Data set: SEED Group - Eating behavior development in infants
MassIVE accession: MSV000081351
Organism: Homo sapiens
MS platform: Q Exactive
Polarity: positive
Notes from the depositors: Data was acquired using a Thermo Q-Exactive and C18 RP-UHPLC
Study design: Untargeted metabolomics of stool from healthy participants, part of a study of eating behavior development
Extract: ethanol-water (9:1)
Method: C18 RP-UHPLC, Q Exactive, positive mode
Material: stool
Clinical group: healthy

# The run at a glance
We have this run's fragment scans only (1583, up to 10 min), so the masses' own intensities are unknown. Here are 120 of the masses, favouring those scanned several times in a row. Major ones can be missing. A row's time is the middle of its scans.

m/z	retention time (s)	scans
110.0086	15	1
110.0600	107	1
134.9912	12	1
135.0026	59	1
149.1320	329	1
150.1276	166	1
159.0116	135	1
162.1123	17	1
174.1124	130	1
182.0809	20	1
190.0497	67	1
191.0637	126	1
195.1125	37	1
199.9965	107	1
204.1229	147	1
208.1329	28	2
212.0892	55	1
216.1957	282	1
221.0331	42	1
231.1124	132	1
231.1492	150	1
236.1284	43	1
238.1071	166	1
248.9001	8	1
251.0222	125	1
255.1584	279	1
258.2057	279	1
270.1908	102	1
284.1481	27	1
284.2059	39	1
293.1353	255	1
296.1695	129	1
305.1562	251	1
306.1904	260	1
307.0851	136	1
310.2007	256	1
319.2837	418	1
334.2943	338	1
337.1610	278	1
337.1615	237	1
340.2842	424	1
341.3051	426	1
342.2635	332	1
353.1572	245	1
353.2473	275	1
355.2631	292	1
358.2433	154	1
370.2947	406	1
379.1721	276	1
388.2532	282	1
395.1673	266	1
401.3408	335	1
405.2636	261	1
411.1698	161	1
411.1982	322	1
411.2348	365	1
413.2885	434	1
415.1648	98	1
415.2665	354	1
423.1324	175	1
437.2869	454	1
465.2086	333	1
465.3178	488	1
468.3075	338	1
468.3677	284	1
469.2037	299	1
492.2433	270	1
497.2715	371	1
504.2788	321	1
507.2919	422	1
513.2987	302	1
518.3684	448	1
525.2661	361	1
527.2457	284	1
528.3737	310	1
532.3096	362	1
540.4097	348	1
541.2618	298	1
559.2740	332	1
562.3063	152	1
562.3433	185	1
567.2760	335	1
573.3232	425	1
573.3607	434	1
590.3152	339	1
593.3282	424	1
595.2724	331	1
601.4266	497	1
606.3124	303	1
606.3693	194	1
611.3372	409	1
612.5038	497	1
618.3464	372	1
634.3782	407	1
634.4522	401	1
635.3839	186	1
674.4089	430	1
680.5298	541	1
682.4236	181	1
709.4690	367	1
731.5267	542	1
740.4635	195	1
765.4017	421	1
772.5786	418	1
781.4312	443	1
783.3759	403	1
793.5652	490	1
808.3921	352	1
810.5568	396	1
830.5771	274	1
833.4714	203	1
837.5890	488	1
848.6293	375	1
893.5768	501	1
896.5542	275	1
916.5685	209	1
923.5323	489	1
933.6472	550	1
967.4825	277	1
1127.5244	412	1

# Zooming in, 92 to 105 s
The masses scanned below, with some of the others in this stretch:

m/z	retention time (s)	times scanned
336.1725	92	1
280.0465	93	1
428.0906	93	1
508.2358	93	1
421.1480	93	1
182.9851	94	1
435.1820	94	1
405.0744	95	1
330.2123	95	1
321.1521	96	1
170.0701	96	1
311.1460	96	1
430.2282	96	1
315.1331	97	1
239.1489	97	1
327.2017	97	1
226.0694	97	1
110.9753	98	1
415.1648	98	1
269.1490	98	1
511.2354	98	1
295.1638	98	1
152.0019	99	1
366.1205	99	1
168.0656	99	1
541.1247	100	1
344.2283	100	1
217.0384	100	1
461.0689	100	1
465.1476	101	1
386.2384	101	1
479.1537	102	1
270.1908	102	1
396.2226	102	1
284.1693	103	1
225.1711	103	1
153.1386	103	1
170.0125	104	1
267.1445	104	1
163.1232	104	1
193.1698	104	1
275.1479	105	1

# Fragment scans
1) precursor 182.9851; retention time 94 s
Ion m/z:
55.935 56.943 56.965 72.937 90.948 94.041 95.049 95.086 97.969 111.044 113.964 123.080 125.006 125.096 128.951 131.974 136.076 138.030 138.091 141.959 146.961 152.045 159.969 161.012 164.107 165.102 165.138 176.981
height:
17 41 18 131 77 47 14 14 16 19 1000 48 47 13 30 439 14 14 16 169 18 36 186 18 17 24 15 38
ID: Likely inorganic or metal-containing ion.

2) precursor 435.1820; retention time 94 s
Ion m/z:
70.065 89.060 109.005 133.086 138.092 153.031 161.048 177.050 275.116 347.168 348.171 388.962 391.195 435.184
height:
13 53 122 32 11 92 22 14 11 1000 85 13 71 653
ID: Likely formula C17H32O11 ([M+Na]+, ion C17H32NaO11+). Another ion of the same compound would help confirm this.
Peak assignments:
- 435.184 C17H32NaO11+ precursor
- 391.195 C16H32NaO9+ loss of CO2
- 347.168 C14H28NaO8+ loss of C3H4O3
- 89.060 C4H9O2+

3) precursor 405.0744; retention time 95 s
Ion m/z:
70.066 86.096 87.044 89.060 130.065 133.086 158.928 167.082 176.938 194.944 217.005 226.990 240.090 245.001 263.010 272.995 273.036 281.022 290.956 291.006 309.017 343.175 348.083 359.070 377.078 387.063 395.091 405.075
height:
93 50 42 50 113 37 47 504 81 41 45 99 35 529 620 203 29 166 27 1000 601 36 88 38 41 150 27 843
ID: The ion is best explained as C18H17N2O7S+.
Peak assignments:
- 405.075 C18H17N2O7S+ precursor
- 387.063 C18H15N2O6S+ loss of H2O
- 377.078 C17H17N2O6S+ loss of CO
- 309.017 C12H9N2O6S+ loss of C6H8O
- 291.006 C12H7N2O5S+
- 281.022 C11H9N2O5S+
- 263.010 C8H9NO7S+•
- 167.082 C8H11N2O2+
- 130.065 C9H8N+
- 89.060 C4H9O2+
- 87.044 C4H7O2+
- 70.066 C4H8N+

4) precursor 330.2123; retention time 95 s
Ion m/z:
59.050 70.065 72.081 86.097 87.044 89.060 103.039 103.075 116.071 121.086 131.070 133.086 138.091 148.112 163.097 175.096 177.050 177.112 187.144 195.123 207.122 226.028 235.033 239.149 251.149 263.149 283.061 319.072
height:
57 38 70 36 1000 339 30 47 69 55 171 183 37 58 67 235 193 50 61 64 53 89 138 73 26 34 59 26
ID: Likely formula C13H28O8 ([M+NH4]+, ion C13H32NO8+). A better scan would help confirm this.
Peak assignments:
- 239.149 C10H23O6+ loss of C3H9NO2
- 195.123 C8H19O5+
- 177.112 C8H17O4+
- 175.096 C8H15O4+
- 163.097 C7H15O4+
- 131.070 C6H11O3+
- 121.086 C5H13O3+
- 103.075 C5H11O2+
- 89.060 C4H9O2+
- 87.044 C4H7O2+
- 59.050 C3H7O+

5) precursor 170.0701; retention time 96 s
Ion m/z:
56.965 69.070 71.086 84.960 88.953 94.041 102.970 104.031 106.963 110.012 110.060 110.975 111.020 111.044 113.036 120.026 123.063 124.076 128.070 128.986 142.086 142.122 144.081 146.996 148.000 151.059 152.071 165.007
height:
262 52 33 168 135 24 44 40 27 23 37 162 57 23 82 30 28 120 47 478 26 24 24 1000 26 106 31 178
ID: Small ions: 124.076 C7H10NO+.

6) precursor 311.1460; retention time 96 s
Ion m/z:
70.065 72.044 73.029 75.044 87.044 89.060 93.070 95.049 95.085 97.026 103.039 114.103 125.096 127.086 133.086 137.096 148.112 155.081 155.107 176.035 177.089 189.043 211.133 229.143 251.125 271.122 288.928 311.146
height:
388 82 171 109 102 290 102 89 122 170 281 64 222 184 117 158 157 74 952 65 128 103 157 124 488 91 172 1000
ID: Candidate ion formulas, none certain: C12H19N6O4+, score 0.18. Mass differences fit C2H4O2 to 251.125. Small ions: 155.107 C9H15O2+, 148.112 C10H14N+, 137.096 C9H13O+, 127.086 C6H11N2O+, 125.096 C8H13O+, 114.103 C5H12N3+, 103.039 C4H7O3+, 95.085 C7H11+, 95.049 C6H7O+, 93.070 C7H9+, 89.060 C4H9O2+, 87.044 C4H7O2+, 75.044 C3H7O2+, 73.029 C3H5O2+, 72.044 C3H6NO+, 70.065 C4H8N+.

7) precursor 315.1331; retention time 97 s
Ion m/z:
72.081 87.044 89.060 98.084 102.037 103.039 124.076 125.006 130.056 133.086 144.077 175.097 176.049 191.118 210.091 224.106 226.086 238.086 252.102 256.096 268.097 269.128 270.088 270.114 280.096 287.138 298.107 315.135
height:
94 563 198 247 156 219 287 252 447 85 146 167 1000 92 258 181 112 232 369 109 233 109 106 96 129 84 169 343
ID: Likely metal adduct ion.

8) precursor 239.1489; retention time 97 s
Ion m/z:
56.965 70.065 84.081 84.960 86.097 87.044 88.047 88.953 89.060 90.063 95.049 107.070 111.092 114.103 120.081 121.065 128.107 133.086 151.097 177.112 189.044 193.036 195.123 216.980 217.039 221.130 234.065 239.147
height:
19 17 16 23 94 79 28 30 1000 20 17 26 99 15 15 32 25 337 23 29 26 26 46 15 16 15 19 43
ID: Likely pentaethylene glycol, OCCOCCOCCOCCOCCO or a close isomer (C10H22O6, [M+H]+). Class: Organooxygen compounds.
Peak assignments:
- 239.147 C10H23O6+ precursor
- 195.123 C8H19O5+ loss of C2H4O
- 89.060 C4H9O2+
- 87.044 C4H7O2+
Chance of each structure for C10H22O6 [M+H]+:
- pentaethylene glycol, OCCOCCOCCOCCOCCO, p=43%
- something else, p=57%

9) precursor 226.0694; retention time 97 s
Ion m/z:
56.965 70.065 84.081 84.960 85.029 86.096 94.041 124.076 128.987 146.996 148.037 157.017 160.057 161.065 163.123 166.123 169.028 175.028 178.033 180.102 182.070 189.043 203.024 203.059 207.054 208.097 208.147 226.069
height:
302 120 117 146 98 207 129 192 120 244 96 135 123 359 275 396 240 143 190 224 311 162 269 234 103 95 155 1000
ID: Small ions: 124.076 C7H10NO+, 86.096 C5H12N+, 85.029 C4H5O2+, 84.081 C5H10N+, 70.065 C4H8N+.

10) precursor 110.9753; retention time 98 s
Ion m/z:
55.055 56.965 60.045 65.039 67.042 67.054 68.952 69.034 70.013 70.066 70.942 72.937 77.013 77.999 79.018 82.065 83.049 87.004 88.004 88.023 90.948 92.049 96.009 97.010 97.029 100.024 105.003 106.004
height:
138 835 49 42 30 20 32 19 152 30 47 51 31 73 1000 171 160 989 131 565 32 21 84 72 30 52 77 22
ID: No annotation.

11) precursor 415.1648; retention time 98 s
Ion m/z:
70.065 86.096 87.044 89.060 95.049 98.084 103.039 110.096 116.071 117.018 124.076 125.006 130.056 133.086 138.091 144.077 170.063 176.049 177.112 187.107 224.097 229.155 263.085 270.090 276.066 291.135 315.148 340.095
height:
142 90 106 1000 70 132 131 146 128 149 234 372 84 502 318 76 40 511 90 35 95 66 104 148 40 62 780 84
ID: Likely formula C17H26N4O6S ([M+H]+, ion C17H27N4O6S+).
Peak assignments:
- 340.095 C14H18N3O5S+ loss of C3H9NO
- 315.148 C13H23N4O3S+
- 291.135 C15H19N2O4+
- 270.090 C11H16N3O3S+
- 263.085 C13H15N2O2S+
- 229.155 C11H21N2O3+
- 177.112 C8H17O4+
- 144.077 C5H10N3O2+
- 138.091 C8H12NO+
- 125.006 C6H5OS+
- 124.076 C7H10NO+
- 117.018 C4H5O4+
- 116.071 C5H10NO2+
- 110.096 C7H12N+
- 103.039 C4H7O3+
- 95.049 C6H7O+
- 89.060 C4H9O2+
- 87.044 C4H7O2+
- 86.096 C5H12N+
- 70.065 C4H8N+

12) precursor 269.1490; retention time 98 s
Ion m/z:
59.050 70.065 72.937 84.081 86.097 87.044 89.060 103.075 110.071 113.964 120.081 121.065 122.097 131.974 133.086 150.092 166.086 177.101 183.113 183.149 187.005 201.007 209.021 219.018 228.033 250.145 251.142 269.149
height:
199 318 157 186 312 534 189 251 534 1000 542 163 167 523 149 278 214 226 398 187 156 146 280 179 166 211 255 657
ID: Best ion formula, uncertain: C13H21N2O4+. Another ion of the same compound would help confirm this.
Peak assignments:
- 269.149 C13H21N2O4+ precursor
- 183.149 C10H19N2O+ loss of C3H2O3
- 183.113 C9H15N2O2+ loss of C4H6O2
- 177.101 C10H13N2O+ loss of C3H8O3
- 166.086 C9H12NO2+
- 150.092 C9H12NO+
- 122.097 C8H12N+
- 121.065 C8H9O+
- 120.081 C8H10N+
- 103.075 C5H11O2+
- 89.060 C4H9O2+
- 87.044 C4H7O2+
- 86.097 C5H12N+
- 84.081 C5H10N+
- 70.065 C4H8N+
- 59.050 C3H7O+

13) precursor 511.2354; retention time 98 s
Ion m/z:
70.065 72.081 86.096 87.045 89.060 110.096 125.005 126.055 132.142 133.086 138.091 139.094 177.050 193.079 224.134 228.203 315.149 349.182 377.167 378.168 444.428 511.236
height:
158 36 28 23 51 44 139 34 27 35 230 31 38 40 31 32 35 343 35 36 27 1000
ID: Mass differences fit C6H10O5 to 349.182. Small ions: 138.091 C8H12NO+, 126.055 C6H8NO2+, 110.096 C7H12N+, 89.060 C4H9O2+, 87.045 C4H7O2+, 86.096 C5H12N+, 72.081 C4H10N+, 70.065 C4H8N+.

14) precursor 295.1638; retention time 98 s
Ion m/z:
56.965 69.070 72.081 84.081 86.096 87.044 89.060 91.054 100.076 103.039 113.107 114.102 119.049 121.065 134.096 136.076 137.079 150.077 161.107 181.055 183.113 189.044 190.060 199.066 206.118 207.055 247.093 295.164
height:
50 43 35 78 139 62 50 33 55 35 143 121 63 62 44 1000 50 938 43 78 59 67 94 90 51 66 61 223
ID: Tentatively H-Tyr-Ile-OH, CCC(C)C(NC(=O)C(N)Cc1ccc(O)cc1)C(=O)O or a related isomer (C15H22N2O4, [M+H]+). Class: Carboxylic acids and derivatives.
Peak assignments:
- 295.164 C15H23N2O4+ precursor
- 206.118 C12H16NO2+ loss of C3H7NO2
- 183.113 C9H15N2O2+
- 161.107 C10H13N2+
- 136.076 C8H10NO+
- 134.096 C9H12N+
- 121.065 C8H9O+
- 119.049 C8H7O+
- 113.107 C6H13N2+
- 100.076 C5H10NO+
- 87.044 C4H7O2+
- 86.096 C5H12N+
- 84.081 C5H10N+
- 69.070 C5H9+

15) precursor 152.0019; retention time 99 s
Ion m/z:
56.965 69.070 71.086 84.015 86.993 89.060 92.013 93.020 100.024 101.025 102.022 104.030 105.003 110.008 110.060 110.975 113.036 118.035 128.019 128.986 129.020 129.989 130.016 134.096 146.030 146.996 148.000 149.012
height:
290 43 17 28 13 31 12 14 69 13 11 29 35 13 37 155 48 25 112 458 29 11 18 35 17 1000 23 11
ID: Likely metal adduct ion.

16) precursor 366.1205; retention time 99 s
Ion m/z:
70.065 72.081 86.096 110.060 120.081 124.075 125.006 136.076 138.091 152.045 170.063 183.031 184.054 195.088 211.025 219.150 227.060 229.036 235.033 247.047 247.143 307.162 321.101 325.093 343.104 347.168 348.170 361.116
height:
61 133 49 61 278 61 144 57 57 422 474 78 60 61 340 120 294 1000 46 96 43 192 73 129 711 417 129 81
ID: Small ions: 152.045 C6H6N3O2+, 136.076 C8H10NO+, 120.081 C8H10N+, 110.060 C6H8NO+, 72.081 C4H10N+, 70.065 C4H8N+.

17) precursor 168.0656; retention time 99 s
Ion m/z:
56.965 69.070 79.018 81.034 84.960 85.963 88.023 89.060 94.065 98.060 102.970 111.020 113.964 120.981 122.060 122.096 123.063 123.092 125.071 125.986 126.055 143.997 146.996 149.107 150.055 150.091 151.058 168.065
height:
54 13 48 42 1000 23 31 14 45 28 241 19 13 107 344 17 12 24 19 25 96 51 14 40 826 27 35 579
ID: Ion formula C8H10NO3+; adduct and structure open. Another ion of the same compound would help confirm this.

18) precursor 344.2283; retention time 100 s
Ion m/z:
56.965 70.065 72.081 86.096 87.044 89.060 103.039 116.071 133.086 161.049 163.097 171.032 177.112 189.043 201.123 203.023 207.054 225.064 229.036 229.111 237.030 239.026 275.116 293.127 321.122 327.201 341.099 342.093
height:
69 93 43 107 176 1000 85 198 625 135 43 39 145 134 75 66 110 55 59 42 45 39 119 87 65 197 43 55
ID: [M+NH4]+ of C14H30O8; best candidate, uncertain: heptaethylene glycol, OCCOCCOCCOCCOCCOCCOCCO. Class: Organooxygen compounds.
Peak assignments:
- 327.201 C14H31O8+ loss of NH3
- 177.112 C8H17O4+
- 163.097 C7H15O4+
- 103.039 C4H7O3+
- 89.060 C4H9O2+
- 87.044 C4H7O2+
Chance of each structure for C14H30O8 [M+NH4]+:
- heptaethylene glycol, OCCOCCOCCOCCOCCOCCOCCO, p=55%
- something else, p=45%

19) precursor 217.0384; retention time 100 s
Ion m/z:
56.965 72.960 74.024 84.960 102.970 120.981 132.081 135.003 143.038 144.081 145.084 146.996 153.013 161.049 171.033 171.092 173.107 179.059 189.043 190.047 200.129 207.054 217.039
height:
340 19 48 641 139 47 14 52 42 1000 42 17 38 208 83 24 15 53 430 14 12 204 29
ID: Probably not a sample metabolite as such: calcium adduct ion, CaC7H13O5+.

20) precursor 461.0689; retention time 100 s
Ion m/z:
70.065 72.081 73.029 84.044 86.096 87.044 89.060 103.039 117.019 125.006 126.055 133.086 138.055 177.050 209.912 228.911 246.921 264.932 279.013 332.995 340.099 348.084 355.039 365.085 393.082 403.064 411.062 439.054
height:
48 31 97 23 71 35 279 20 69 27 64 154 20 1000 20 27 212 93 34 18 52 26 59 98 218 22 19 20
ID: Small ions: 126.055 C6H8NO2+, 117.019 C4H5O4+, 89.060 C4H9O2+, 86.096 C5H12N+, 73.029 C3H5O2+.

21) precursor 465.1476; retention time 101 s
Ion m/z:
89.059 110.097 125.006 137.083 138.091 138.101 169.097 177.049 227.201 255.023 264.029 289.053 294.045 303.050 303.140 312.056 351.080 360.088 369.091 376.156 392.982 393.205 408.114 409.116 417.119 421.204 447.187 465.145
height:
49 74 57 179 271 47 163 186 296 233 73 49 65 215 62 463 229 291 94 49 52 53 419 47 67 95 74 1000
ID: Small ions: 169.097 C8H13N2O2+, 110.097 C7H12N+, 89.059 C4H9O2+.

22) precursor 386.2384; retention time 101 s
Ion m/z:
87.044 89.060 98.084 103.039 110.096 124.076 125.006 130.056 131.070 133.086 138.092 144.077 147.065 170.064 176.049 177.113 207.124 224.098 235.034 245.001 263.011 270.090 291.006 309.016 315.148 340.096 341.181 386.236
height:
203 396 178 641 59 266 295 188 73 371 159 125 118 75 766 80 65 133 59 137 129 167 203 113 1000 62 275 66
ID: Ion formula C16H36NO9+; adduct and structure open. A better scan would help confirm this.

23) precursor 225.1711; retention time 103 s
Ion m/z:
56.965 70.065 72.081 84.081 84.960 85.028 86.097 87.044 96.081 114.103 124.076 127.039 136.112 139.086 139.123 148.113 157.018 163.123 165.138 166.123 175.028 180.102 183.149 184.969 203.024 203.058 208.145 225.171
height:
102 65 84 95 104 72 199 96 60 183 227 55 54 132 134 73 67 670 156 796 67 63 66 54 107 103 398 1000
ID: Likely formula C11H20N4O ([M+H]+, ion C11H21N4O+).
Peak assignments:
- 225.171 C11H21N4O+ precursor
- 208.145 C11H18N3O+ loss of NH3
- 183.149 C10H19N2O+ loss of CH2N2
- 166.123 C10H16NO+ loss of CH5N3
- 165.138 C10H17N2+ loss of CH4N2O
- 163.123 C10H15N2+ loss of CH6N2O
- 148.113 C10H14N+ loss of CH7N3O
- 139.123 C8H15N2+ loss of C3H6N2O
- 139.086 C7H11N2O+ loss of C4H10N2
- 136.112 C9H14N+ loss of C2H7N3O
- 124.076 C7H10NO+
- 114.103 C5H12N3+
- 96.081 C6H10N+
- 86.097 C5H12N+
- 84.081 C5H10N+
- 72.081 C4H10N+
- 70.065 C4H8N+

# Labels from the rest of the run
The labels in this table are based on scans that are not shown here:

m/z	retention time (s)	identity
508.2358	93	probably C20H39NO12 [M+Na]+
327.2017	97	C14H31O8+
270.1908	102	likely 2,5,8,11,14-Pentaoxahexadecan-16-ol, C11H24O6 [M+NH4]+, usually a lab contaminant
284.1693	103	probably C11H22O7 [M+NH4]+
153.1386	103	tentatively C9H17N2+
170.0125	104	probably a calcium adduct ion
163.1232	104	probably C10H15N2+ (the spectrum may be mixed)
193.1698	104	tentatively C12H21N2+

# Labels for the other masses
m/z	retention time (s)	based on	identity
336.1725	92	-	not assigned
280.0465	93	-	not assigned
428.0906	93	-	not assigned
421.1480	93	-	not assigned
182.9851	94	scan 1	probably an inorganic or metal-containing ion
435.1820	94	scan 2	probably C17H32O11 [M+Na]+
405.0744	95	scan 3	C18H17N2O7S+
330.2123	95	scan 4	probably C13H28O8 [M+NH4]+
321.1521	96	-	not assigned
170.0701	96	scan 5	not assigned
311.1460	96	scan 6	not assigned
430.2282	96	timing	probably [M+NH4]+ of the molecule that gives 435.1820 (C17H32O11)
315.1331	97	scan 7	probably a metal adduct ion
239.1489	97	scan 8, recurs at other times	likely pentaethylene glycol or an isomer, C10H22O6 [M+H]+, usually a lab contaminant (perhaps background, or a peak's tail)
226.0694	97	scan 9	not assigned
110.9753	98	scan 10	not assigned
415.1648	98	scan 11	probably C17H26N4O6S [M+H]+
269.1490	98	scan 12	tentatively C13H21N2O4+
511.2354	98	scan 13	not assigned
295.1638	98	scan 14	tentatively H-Tyr-Ile-OH or an isomer, C15H22N2O4 [M+H]+
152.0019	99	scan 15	probably a metal adduct ion
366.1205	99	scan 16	not assigned
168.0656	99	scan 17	probably C8H10NO3+
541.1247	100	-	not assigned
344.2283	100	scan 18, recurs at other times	tentatively heptaethylene glycol, C14H30O8 [M+NH4]+, usually a lab contaminant (perhaps background, or a peak's tail)
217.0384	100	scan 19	probably a calcium adduct ion
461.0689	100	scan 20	not assigned
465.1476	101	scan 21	not assigned
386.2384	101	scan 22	probably C16H36NO9+
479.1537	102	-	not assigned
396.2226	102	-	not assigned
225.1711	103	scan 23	probably C11H20N4O [M+H]+
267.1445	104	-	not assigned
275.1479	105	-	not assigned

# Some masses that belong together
- At 94 s, 2 masses probably come from one molecule, C17H32O11: 435.1820 [M+Na]+ and 430.2282 [M+NH4]+.